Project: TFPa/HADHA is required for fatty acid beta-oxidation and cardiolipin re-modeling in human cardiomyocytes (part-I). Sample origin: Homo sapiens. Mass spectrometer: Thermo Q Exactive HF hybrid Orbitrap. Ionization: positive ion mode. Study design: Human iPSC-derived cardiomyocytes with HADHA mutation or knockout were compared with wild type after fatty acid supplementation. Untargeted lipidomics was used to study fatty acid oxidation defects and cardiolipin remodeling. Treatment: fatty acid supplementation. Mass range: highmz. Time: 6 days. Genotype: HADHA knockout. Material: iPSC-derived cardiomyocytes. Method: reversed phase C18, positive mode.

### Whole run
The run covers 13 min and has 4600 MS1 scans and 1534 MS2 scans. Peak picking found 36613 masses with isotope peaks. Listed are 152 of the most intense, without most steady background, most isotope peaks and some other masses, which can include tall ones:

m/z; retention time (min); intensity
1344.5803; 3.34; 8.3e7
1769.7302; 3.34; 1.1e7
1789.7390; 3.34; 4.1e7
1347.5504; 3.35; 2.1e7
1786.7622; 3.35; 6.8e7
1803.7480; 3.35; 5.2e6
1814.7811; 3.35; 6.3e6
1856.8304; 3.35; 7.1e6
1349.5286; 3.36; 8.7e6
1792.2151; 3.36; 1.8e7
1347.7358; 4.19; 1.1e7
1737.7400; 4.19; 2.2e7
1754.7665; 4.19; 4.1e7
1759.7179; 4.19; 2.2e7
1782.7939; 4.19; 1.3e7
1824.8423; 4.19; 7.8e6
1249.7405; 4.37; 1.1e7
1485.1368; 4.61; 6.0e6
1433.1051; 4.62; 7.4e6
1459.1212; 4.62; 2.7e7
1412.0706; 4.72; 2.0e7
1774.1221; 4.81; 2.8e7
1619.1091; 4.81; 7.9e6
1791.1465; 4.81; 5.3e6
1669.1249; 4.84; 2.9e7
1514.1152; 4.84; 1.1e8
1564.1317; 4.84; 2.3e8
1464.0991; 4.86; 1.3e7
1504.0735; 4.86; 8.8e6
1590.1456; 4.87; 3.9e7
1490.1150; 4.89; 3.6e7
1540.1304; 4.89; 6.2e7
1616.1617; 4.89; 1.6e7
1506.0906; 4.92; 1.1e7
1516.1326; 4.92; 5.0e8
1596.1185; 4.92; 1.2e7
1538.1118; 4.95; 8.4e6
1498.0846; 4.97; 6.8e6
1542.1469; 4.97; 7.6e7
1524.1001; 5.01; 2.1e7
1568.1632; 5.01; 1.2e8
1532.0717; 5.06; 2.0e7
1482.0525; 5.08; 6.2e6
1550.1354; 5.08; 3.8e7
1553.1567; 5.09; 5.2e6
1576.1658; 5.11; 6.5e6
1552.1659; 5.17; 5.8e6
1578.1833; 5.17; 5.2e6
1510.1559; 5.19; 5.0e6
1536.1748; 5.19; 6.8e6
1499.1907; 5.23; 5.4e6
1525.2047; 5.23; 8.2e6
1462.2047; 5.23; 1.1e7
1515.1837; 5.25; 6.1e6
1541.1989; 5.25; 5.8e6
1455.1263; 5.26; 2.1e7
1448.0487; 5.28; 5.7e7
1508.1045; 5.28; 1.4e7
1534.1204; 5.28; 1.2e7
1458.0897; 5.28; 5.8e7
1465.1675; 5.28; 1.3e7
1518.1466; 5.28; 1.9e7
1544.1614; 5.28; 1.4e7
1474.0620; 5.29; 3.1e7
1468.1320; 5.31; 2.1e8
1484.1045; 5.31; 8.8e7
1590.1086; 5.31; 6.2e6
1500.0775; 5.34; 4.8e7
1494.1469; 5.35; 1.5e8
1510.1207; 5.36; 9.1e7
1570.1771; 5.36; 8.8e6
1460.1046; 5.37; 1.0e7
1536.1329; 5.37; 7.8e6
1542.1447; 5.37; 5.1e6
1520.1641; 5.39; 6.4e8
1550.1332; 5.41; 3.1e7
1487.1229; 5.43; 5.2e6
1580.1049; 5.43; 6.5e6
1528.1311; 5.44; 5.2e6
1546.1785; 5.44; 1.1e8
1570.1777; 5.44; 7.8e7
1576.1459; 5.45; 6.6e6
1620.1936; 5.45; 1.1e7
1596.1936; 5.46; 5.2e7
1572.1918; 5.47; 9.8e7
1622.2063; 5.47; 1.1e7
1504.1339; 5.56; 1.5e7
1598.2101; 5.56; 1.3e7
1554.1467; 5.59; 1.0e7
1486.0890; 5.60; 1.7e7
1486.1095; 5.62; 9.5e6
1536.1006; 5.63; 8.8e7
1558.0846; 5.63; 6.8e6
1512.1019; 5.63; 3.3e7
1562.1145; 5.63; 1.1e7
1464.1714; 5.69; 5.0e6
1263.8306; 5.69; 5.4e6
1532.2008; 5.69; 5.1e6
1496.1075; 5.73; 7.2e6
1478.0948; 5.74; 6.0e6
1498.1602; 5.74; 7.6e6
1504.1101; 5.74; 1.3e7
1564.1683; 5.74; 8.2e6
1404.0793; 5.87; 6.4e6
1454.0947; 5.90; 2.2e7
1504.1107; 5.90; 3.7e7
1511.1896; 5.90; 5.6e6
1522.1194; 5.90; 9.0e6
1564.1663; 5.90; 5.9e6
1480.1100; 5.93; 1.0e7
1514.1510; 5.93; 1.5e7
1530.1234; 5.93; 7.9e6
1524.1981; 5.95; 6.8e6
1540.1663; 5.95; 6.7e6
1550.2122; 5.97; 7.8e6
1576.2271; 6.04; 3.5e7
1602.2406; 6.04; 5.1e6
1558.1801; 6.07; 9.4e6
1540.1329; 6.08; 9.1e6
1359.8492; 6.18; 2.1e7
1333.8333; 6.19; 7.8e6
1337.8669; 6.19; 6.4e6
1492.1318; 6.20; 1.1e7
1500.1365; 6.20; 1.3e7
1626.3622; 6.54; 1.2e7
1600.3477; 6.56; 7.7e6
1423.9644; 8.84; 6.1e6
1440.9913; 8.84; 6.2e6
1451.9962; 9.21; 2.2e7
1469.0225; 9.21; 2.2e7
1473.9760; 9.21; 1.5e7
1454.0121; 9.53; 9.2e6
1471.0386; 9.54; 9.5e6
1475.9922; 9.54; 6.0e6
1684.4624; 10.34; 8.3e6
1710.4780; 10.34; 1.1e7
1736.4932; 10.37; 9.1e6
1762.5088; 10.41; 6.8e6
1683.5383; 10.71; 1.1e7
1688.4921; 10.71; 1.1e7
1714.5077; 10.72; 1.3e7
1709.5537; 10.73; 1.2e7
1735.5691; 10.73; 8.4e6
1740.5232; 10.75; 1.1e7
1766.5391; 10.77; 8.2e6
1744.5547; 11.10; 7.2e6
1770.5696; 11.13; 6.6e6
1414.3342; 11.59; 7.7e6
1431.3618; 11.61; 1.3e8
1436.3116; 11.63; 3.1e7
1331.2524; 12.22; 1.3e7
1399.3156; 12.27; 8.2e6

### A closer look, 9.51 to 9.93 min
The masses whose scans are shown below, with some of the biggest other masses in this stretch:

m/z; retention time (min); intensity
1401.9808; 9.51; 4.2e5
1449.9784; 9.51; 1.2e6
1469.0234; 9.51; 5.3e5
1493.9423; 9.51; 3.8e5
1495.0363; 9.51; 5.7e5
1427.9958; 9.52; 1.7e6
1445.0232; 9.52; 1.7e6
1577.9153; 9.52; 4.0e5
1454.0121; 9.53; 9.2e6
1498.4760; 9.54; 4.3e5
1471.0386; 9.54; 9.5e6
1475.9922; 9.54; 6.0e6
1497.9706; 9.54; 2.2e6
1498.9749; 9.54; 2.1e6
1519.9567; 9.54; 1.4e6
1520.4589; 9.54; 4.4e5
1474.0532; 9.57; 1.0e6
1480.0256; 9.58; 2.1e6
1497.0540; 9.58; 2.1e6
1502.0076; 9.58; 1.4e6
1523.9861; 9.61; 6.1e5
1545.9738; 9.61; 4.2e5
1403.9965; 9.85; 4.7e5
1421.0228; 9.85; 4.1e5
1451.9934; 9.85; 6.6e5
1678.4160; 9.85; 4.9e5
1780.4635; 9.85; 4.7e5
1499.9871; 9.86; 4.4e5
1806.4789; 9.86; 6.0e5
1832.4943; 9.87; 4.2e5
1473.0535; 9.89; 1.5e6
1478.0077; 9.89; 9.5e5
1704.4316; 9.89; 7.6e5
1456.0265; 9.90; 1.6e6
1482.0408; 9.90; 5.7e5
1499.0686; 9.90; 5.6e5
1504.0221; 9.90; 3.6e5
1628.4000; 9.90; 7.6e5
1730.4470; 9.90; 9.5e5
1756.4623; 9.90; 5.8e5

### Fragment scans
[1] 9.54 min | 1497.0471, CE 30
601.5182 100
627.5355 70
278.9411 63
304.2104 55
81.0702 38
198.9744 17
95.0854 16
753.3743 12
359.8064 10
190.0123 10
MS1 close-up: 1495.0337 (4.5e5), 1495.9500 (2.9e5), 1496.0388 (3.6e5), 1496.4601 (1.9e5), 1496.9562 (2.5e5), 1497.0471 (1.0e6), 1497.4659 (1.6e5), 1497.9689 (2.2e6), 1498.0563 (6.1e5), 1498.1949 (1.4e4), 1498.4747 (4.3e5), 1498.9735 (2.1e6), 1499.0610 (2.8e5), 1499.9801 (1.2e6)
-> Tentative composition C83H152NO17P2+. Some main peaks are unassigned, so the spectrum may be mixed.

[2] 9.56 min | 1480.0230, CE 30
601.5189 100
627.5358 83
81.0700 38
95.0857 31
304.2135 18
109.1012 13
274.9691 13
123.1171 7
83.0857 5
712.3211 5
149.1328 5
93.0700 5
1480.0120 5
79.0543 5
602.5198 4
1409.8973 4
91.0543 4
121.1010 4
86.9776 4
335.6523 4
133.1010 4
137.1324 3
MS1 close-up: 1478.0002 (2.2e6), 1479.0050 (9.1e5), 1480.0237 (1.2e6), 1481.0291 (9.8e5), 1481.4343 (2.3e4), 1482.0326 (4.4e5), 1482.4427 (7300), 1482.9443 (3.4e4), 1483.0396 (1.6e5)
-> Appears at about the same time as scan 1, and the two masses fit one molecule, C83H148O17P2, as [M+NH4]+ there and [M+H]+ here. That would make the ion C83H149O17P2+.

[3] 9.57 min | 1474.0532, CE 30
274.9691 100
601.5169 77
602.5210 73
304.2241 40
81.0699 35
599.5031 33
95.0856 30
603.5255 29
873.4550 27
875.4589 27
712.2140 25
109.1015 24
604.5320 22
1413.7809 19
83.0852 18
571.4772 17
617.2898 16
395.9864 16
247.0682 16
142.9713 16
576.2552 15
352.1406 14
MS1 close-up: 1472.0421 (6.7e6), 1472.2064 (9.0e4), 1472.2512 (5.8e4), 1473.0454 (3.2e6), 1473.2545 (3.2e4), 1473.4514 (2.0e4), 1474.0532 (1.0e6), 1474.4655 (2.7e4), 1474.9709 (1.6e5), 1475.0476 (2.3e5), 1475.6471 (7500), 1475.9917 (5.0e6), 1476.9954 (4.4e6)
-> Fragments with one fitting formula: 109.1015 C8H13+, 95.0856 C7H11+, 83.0852 C6H11+, 81.0699 C6H9+.

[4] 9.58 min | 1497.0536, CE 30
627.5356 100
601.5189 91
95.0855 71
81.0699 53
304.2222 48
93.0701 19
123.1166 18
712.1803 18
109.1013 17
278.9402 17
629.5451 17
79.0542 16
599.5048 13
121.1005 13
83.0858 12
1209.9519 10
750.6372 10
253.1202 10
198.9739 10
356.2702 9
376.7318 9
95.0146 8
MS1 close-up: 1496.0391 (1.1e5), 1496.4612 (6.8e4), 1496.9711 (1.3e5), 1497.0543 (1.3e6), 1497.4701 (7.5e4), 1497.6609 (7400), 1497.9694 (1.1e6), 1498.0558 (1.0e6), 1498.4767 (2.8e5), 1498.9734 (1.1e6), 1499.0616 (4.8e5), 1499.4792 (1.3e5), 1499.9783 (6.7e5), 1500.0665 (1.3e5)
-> Tentative composition C83H152NO17P2+.

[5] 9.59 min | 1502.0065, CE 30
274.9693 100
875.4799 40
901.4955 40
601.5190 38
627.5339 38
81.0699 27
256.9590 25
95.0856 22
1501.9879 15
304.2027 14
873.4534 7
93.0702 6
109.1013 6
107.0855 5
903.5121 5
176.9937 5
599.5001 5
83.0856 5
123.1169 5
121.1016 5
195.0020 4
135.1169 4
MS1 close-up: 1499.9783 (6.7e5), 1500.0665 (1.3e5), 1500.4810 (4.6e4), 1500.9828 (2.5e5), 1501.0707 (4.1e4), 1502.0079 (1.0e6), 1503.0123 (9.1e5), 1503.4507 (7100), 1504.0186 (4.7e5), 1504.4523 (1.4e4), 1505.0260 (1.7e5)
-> Appears at about the same time as scan 1, and the two masses fit one molecule, C83H148O17P2, as [M+NH4]+ there and [M+Na]+ here. A weak lead: CL 74:7, C83H148O17P2, [M+Na]+. Another ion of the same compound would help confirm this. Confidence 0.69.
Peak assignments:
- 81.0699 = C6H9+
- 83.0856 = C6H11+
- 93.0702 = C7H9+
- 95.0856 = C7H11+
- 107.0855 = C8H11+
- 109.1013 = C8H13+
- 121.1016 = C9H13+
- 123.1169 = C9H15+
- 195.0020 = C3H9NaO6P+
- 256.9590 = C3H8NaO8P2+
- 274.9693 = C3H10NaO9P2+
- 304.2027 = C19H28O3+•

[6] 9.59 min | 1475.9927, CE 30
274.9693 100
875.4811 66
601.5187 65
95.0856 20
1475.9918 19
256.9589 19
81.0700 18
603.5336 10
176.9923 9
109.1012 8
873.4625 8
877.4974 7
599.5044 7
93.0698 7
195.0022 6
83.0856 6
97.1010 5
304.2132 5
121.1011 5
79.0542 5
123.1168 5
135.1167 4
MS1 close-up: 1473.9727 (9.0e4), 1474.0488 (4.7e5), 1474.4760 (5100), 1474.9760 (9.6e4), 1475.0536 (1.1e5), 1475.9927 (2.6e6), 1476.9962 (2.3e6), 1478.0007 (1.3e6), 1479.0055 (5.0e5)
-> Tentative composition C81H146NaO17P2+. Confidence 0.71. Class: Glycerophospholipids.
Peak assignments:
- 79.0542 = C6H7+
- 81.0700 = C6H9+
- 83.0856 = C6H11+
- 93.0698 = C7H9+
- 95.0856 = C7H11+
- 97.1010 = C7H13+
- 109.1012 = C8H13+
- 121.1011 = C9H13+
- 123.1168 = C9H15+
- 135.1167 = C10H15+
- 176.9923 = C3H7NaO5P+
- 195.0022 = C3H9NaO6P+
- 256.9589 = C3H8NaO8P2+
- 274.9693 = C3H10NaO9P2+
- 1475.9918 = C81H146NaO17P2+ precursor

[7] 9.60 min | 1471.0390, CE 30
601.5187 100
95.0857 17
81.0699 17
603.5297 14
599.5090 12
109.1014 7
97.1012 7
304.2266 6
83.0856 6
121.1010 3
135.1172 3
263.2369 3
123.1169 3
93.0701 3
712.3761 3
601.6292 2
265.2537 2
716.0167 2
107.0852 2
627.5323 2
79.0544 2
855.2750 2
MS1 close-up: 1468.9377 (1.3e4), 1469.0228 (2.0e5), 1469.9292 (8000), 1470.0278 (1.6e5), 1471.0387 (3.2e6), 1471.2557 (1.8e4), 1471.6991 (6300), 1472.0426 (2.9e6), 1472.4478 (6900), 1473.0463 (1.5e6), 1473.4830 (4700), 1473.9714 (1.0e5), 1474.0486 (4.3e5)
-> Comes out with scan 6, and together they fit one molecule, C81H146O17P2, as [M+Na]+ there and [M+NH4]+ here. The ion is then C81H150NO17P2+.

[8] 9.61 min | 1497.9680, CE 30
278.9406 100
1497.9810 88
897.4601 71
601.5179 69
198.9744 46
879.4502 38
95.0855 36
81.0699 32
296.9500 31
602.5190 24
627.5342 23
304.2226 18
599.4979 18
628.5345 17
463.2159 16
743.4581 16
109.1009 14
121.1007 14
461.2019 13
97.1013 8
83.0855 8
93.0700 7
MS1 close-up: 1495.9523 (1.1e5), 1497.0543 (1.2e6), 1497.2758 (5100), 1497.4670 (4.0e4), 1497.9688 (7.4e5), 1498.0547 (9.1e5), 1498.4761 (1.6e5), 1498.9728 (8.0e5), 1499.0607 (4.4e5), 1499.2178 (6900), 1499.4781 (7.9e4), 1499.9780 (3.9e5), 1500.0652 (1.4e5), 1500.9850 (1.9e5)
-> Comes out with scan 6, and the two masses fit one molecule, C81H146O17P2, as [M+Na]+ there and [M+2Na-H]+ here. From this scan alone: Fragments with one fitting formula: 121.1007 C9H13+, 109.1009 C8H13+, 97.1013 C7H13+, 95.0855 C7H11+, 93.0700 C7H9+, 83.0855 C6H11+, 81.0699 C6H9+. The spectrum may be mixed.

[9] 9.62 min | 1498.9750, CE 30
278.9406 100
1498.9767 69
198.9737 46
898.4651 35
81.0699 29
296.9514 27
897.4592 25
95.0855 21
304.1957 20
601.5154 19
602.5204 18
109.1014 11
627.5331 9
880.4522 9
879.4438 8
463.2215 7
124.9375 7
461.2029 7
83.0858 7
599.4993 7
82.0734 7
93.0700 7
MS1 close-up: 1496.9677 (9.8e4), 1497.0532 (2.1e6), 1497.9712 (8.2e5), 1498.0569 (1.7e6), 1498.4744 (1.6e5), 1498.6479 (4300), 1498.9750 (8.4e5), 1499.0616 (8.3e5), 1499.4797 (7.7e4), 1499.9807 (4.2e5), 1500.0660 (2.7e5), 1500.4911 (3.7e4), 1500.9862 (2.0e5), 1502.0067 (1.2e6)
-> Fragments with one fitting formula: 109.1014 C8H13+, 95.0855 C7H11+, 93.0700 C7H9+, 83.0858 C6H11+, 81.0699 C6H9+.

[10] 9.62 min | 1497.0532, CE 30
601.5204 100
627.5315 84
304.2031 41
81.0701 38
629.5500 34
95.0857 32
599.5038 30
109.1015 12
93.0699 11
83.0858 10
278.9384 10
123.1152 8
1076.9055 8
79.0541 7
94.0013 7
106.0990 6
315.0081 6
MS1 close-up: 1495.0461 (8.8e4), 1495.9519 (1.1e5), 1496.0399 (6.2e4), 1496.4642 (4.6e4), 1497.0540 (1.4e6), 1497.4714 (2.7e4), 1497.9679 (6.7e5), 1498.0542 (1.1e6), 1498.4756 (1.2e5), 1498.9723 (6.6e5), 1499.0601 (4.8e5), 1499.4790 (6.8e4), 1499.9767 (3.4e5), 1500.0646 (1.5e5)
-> Elutes with scan 5, and together they fit one molecule, C83H148O17P2, as [M+Na]+ there and [M+NH4]+ here. So this ion is probably C83H152NO17P2+.

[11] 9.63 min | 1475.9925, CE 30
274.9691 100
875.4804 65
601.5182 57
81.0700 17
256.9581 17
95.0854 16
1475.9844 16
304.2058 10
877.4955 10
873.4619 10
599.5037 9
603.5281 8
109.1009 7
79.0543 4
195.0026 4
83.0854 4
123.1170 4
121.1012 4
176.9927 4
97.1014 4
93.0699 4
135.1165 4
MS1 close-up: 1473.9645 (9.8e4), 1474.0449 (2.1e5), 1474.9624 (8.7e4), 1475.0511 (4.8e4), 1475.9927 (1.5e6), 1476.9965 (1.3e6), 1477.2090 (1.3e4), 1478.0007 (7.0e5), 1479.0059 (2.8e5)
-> A weak lead: CL 72:6, C81H146O17P2, [M+Na]+. Confidence 0.58.
Peak assignments:
- 79.0543 = C6H7+
- 81.0700 = C6H9+
- 83.0854 = C6H11+
- 95.0854 = C7H11+
- 109.1009 = C8H13+
- 121.1012 = C9H13+
- 123.1170 = C9H15+
- 195.0026 = C3H9NaO6P+
- 256.9581 = C3H8NaO8P2+
- 274.9691 = C3H10NaO9P2+
- 1475.9844 = C81H146NaO17P2+ precursor

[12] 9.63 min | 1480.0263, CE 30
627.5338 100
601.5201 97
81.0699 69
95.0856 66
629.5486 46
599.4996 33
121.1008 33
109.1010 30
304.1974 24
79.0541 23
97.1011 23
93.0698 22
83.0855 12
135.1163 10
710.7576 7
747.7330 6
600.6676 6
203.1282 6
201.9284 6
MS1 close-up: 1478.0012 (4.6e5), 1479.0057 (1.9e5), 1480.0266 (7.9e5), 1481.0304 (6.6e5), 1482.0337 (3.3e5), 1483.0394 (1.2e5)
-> Comes out with scan 5, and together they fit one molecule, C83H148O17P2, as [M+Na]+ there and [M+H]+ here. So this ion is probably C83H149O17P2+.

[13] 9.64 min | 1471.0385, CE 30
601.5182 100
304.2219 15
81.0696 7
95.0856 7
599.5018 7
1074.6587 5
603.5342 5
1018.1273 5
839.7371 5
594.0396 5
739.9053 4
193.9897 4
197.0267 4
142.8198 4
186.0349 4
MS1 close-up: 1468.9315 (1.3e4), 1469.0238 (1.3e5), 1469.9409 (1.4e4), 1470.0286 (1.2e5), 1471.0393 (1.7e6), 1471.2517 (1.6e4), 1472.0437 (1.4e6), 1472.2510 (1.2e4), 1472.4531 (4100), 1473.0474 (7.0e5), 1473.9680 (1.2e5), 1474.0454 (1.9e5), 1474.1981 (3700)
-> Appears at about the same time as scan 11, and the two masses fit one molecule, C81H146O17P2, as [M+Na]+ there and [M+NH4]+ here. So this ion is probably C81H150NO17P2+.

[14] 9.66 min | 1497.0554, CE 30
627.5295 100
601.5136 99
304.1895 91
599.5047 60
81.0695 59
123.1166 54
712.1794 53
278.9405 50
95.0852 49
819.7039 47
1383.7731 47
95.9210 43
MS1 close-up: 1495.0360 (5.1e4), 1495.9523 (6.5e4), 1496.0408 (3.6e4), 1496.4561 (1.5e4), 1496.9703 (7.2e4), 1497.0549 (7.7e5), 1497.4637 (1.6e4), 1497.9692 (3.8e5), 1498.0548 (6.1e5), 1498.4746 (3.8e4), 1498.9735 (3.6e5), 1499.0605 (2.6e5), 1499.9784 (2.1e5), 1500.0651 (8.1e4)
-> Elutes with scan 5, and the two masses fit one molecule, C83H148O17P2, as [M+Na]+ there and [M+NH4]+ here. So this ion is probably C83H152NO17P2+.

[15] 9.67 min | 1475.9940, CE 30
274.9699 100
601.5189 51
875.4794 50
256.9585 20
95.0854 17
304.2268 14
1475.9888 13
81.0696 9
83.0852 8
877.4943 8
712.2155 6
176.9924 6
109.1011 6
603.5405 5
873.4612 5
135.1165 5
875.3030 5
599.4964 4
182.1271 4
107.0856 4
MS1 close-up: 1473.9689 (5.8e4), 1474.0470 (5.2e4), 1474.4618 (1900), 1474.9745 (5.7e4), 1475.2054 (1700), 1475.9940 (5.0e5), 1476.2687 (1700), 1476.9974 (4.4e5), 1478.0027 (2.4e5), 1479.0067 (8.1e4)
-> A weak lead: CL 72:6, C81H146O17P2, [M+Na]+. Confidence 0.58.
Peak assignments:
- 81.0696 = C6H9+
- 83.0852 = C6H11+
- 95.0854 = C7H11+
- 109.1011 = C8H13+
- 135.1165 = C10H15+
- 176.9924 = C3H7NaO5P+
- 256.9585 = C3H8NaO8P2+
- 274.9699 = C3H10NaO9P2+
- 1475.9888 = C81H146NaO17P2+ precursor

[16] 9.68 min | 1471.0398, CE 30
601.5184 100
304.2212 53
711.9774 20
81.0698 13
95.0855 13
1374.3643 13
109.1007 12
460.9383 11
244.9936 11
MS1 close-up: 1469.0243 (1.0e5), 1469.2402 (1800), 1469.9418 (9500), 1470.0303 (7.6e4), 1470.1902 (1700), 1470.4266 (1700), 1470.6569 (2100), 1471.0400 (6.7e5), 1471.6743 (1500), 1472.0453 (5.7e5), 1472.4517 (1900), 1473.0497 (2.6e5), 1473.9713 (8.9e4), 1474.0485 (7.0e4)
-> Comes out with scan 11, and the two masses fit one molecule, C81H146O17P2, as [M+Na]+ there and [M+NH4]+ here. So this ion is probably C81H150NO17P2+.

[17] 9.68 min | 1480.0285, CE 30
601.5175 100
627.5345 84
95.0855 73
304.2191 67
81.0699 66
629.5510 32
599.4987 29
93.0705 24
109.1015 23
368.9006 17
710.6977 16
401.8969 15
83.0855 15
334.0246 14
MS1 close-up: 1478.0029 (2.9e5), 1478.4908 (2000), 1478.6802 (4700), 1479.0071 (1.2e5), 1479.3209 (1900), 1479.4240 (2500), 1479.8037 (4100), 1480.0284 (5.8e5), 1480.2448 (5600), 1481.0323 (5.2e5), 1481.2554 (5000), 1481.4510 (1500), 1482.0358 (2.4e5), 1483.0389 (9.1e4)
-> Comes out with scan 5, and the two masses fit one molecule, C83H148O17P2, as [M+Na]+ there and [M+H]+ here. So this ion is probably C83H149O17P2+.

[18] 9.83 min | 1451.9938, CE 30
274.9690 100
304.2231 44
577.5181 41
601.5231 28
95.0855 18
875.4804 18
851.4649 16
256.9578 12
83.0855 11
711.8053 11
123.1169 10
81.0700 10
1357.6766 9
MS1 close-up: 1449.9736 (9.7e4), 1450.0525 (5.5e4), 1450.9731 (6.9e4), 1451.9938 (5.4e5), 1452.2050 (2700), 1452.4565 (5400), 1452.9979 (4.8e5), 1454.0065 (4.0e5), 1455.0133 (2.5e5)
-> A weak lead: CL 70:4, C79H146O17P2, [M+Na]+. Another ion of the same compound would help confirm this. Confidence 0.66.
Peak assignments:
- 81.0700 = C6H9+
- 83.0855 = C6H11+
- 95.0855 = C7H11+
- 123.1169 = C9H15+
- 256.9578 = C3H8NaO8P2+
- 274.9690 = C3H10NaO9P2+

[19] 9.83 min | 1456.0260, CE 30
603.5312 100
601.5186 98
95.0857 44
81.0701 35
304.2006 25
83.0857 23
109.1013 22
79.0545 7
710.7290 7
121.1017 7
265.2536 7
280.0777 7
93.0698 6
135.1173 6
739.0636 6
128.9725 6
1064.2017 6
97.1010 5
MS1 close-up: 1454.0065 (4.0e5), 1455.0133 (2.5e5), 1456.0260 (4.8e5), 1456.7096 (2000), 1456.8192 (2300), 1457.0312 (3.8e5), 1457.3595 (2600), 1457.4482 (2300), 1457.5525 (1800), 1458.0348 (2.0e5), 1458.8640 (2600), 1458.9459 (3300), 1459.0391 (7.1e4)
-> The ion is C81H149O17P2+. Some main peaks are unassigned, so the spectrum may be mixed.

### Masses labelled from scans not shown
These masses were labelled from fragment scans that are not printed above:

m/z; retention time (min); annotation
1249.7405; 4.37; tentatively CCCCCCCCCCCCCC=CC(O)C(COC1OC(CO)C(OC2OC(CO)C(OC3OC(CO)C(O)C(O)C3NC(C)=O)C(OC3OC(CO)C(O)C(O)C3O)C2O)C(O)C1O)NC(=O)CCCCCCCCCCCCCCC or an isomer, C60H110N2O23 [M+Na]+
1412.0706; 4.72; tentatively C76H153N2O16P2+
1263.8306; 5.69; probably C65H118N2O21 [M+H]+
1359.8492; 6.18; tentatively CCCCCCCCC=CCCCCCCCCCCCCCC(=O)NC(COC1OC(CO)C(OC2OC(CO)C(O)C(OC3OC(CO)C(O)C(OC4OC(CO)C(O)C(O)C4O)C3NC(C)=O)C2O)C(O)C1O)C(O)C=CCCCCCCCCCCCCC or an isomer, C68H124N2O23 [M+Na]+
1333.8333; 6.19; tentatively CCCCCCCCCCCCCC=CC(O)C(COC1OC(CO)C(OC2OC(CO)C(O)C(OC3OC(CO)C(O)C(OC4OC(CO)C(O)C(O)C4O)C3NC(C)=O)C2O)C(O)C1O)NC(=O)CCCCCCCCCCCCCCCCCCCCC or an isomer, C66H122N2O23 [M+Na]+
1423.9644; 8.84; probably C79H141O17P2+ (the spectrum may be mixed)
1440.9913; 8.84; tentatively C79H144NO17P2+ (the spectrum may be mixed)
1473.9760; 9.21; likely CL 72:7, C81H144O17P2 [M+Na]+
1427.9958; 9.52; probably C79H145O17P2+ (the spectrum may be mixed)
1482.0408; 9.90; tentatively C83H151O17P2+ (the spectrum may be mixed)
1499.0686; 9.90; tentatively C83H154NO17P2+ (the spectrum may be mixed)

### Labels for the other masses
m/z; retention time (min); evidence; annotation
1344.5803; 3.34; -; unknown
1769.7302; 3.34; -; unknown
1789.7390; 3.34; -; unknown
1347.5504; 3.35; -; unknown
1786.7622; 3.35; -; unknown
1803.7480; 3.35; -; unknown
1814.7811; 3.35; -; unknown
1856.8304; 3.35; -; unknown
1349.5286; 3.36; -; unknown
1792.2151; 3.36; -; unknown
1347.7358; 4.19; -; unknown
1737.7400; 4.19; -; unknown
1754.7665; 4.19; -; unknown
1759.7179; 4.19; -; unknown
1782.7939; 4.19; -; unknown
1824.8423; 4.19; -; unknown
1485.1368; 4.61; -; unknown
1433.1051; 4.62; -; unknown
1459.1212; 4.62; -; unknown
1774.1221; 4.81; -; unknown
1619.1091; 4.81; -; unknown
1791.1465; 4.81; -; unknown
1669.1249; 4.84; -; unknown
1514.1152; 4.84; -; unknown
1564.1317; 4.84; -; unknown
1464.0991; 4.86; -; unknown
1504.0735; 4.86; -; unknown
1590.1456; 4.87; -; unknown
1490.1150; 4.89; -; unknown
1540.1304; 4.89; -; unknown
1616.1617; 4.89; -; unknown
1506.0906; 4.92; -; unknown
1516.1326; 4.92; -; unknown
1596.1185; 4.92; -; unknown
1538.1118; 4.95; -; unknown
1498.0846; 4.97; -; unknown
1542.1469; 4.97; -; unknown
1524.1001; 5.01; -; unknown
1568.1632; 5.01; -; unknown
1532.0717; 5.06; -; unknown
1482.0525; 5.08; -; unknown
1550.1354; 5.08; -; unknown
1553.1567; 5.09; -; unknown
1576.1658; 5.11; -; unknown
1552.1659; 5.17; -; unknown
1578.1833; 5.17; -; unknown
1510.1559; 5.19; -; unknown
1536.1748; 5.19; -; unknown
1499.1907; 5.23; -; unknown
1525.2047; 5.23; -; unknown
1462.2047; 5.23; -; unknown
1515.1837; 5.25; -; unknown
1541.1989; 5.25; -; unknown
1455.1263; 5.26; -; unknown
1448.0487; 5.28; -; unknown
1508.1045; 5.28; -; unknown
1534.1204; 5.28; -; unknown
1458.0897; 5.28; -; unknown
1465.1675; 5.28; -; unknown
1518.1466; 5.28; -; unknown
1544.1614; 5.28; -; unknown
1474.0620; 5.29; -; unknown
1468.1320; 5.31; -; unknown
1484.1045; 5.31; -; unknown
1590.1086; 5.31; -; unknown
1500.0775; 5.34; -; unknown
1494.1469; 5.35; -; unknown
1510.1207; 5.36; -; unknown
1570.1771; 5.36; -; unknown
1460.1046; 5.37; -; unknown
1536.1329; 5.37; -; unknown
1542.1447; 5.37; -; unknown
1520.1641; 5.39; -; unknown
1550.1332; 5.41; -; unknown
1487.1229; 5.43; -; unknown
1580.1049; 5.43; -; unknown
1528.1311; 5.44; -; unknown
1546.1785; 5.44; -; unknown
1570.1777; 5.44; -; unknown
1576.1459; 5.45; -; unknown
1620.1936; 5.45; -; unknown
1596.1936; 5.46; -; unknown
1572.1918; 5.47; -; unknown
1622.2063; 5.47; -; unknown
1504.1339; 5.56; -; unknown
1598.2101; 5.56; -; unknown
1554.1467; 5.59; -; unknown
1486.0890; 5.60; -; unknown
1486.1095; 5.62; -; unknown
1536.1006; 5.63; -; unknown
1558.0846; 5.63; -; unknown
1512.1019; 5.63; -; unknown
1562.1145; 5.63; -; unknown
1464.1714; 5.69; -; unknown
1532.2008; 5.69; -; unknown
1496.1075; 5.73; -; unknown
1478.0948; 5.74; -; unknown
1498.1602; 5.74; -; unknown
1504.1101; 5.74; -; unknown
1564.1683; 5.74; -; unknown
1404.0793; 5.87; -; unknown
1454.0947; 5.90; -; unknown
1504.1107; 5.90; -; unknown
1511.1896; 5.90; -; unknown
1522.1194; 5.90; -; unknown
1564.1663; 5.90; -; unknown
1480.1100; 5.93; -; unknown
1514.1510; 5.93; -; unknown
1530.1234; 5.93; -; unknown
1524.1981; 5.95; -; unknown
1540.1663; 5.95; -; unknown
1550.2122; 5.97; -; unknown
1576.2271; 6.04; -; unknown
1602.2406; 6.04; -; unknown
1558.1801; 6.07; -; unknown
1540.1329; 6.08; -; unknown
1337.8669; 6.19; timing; probably [M+H]+ of the molecule that gives 1359.8492 (C68H124N2O23)
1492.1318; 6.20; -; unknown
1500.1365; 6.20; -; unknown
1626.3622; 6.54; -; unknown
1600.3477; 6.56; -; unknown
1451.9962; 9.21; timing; probably [M+H]+ of the molecule that gives 1473.9760 (likely CL 72:7)
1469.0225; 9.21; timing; probably [M+NH4]+ of the molecule that gives 1473.9760 (likely CL 72:7)
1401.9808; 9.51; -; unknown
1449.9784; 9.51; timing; probably [M+Na]+ of the molecule that gives 1427.9958 (C79H144O17P2)
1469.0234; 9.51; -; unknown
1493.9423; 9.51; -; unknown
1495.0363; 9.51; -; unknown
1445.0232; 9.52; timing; probably [M+NH4]+ of the molecule that gives 1427.9958 (C79H144O17P2)
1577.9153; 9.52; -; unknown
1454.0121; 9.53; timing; probably [M+H]+ of the molecule that gives 1475.9922 (tentatively CL 72:6)
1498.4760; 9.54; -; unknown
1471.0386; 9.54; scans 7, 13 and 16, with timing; probably [M+NH4]+ of the molecule that gives 1475.9922 (tentatively CL 72:6)
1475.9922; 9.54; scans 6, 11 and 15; tentatively CL 72:6, C81H146O17P2 [M+Na]+
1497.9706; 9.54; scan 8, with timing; probably [M+2Na-H]+ of the molecule that gives 1475.9922 (tentatively CL 72:6)
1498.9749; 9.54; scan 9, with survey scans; probably an isotope peak of 1497.9706
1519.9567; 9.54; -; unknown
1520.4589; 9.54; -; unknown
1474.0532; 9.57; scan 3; unknown
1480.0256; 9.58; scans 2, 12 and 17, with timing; probably [M+H]+ of the molecule that gives 1502.0076 (tentatively CL 74:7)
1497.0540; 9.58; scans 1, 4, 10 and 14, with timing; probably [M+NH4]+ of the molecule that gives 1502.0076 (tentatively CL 74:7)
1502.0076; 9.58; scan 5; tentatively CL 74:7, C83H148O17P2 [M+Na]+
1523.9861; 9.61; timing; probably [M+2Na-H]+ of the molecule that gives 1502.0076 (tentatively CL 74:7)
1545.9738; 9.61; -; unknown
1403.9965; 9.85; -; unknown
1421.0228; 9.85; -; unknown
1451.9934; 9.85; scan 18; tentatively CL 70:4, C79H146O17P2 [M+Na]+
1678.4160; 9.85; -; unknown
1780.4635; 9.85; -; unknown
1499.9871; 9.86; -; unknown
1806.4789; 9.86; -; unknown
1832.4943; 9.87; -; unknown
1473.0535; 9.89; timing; probably [M+NH4]+ of the molecule that gives 1456.0265 (C81H148O17P2)
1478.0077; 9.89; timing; probably [M+Na]+ of the molecule that gives 1456.0265 (C81H148O17P2)
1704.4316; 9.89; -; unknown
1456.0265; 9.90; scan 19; probably C81H149O17P2+ (the spectrum may be mixed), which with 1478.0077 and 1473.0535 fits [M+H]+ of C81H148O17P2
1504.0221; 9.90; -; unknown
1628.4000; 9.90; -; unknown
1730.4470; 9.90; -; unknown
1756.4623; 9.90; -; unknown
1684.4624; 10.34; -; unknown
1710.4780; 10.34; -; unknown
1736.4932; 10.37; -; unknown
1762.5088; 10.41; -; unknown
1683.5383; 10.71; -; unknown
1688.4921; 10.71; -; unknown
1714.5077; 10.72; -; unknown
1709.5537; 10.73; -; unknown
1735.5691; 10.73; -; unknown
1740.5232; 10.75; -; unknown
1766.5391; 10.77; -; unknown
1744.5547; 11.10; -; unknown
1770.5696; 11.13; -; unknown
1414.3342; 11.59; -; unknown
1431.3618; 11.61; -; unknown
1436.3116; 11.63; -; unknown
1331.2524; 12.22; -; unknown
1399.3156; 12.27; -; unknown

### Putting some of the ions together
- At 6.18 min, 2 masses probably come from one molecule, tentatively CCCCCCCCC=CCCCCCCCCCCCCCC(=O)NC(COC1OC(CO)C(OC2OC(CO)C(O)C(OC3OC(CO)C(O)C(OC4OC(CO)C(O)C(O)C4O)C3NC(C)=O)C2O)C(O)C1O)C(O)C=CCCCCCCCCCCCCC or an isomer (C68H124N2O23): 1359.8492 [M+Na]+ and 1337.8669 [M+H]+.
- At 9.21 min, 3 masses probably come from one molecule, likely CL 72:7 (C81H144O17P2): 1473.9760 [M+Na]+, 1451.9962 [M+H]+ and 1469.0225 [M+NH4]+.
- At 9.52 min, 3 masses probably come from one molecule, C79H144O17P2: 1427.9958 [M+H]+, 1449.9784 [M+Na]+ and 1445.0232 [M+NH4]+.
- At 9.54 min, 4 masses probably come from one molecule, tentatively CL 72:6 (C81H146O17P2): 1475.9922 [M+Na]+, 1454.0121 [M+H]+, 1471.0386 [M+NH4]+ and 1497.9706 [M+2Na-H]+.
- At 9.58 min, 4 masses probably come from one molecule, tentatively CL 74:7 (C83H148O17P2): 1502.0076 [M+Na]+, 1480.0256 [M+H]+, 1497.0540 [M+NH4]+ and 1523.9861 [M+2Na-H]+.
- At 9.90 min, 3 masses probably come from one molecule, C81H148O17P2: 1456.0265 [M+H]+, 1478.0077 [M+Na]+ and 1473.0535 [M+NH4]+.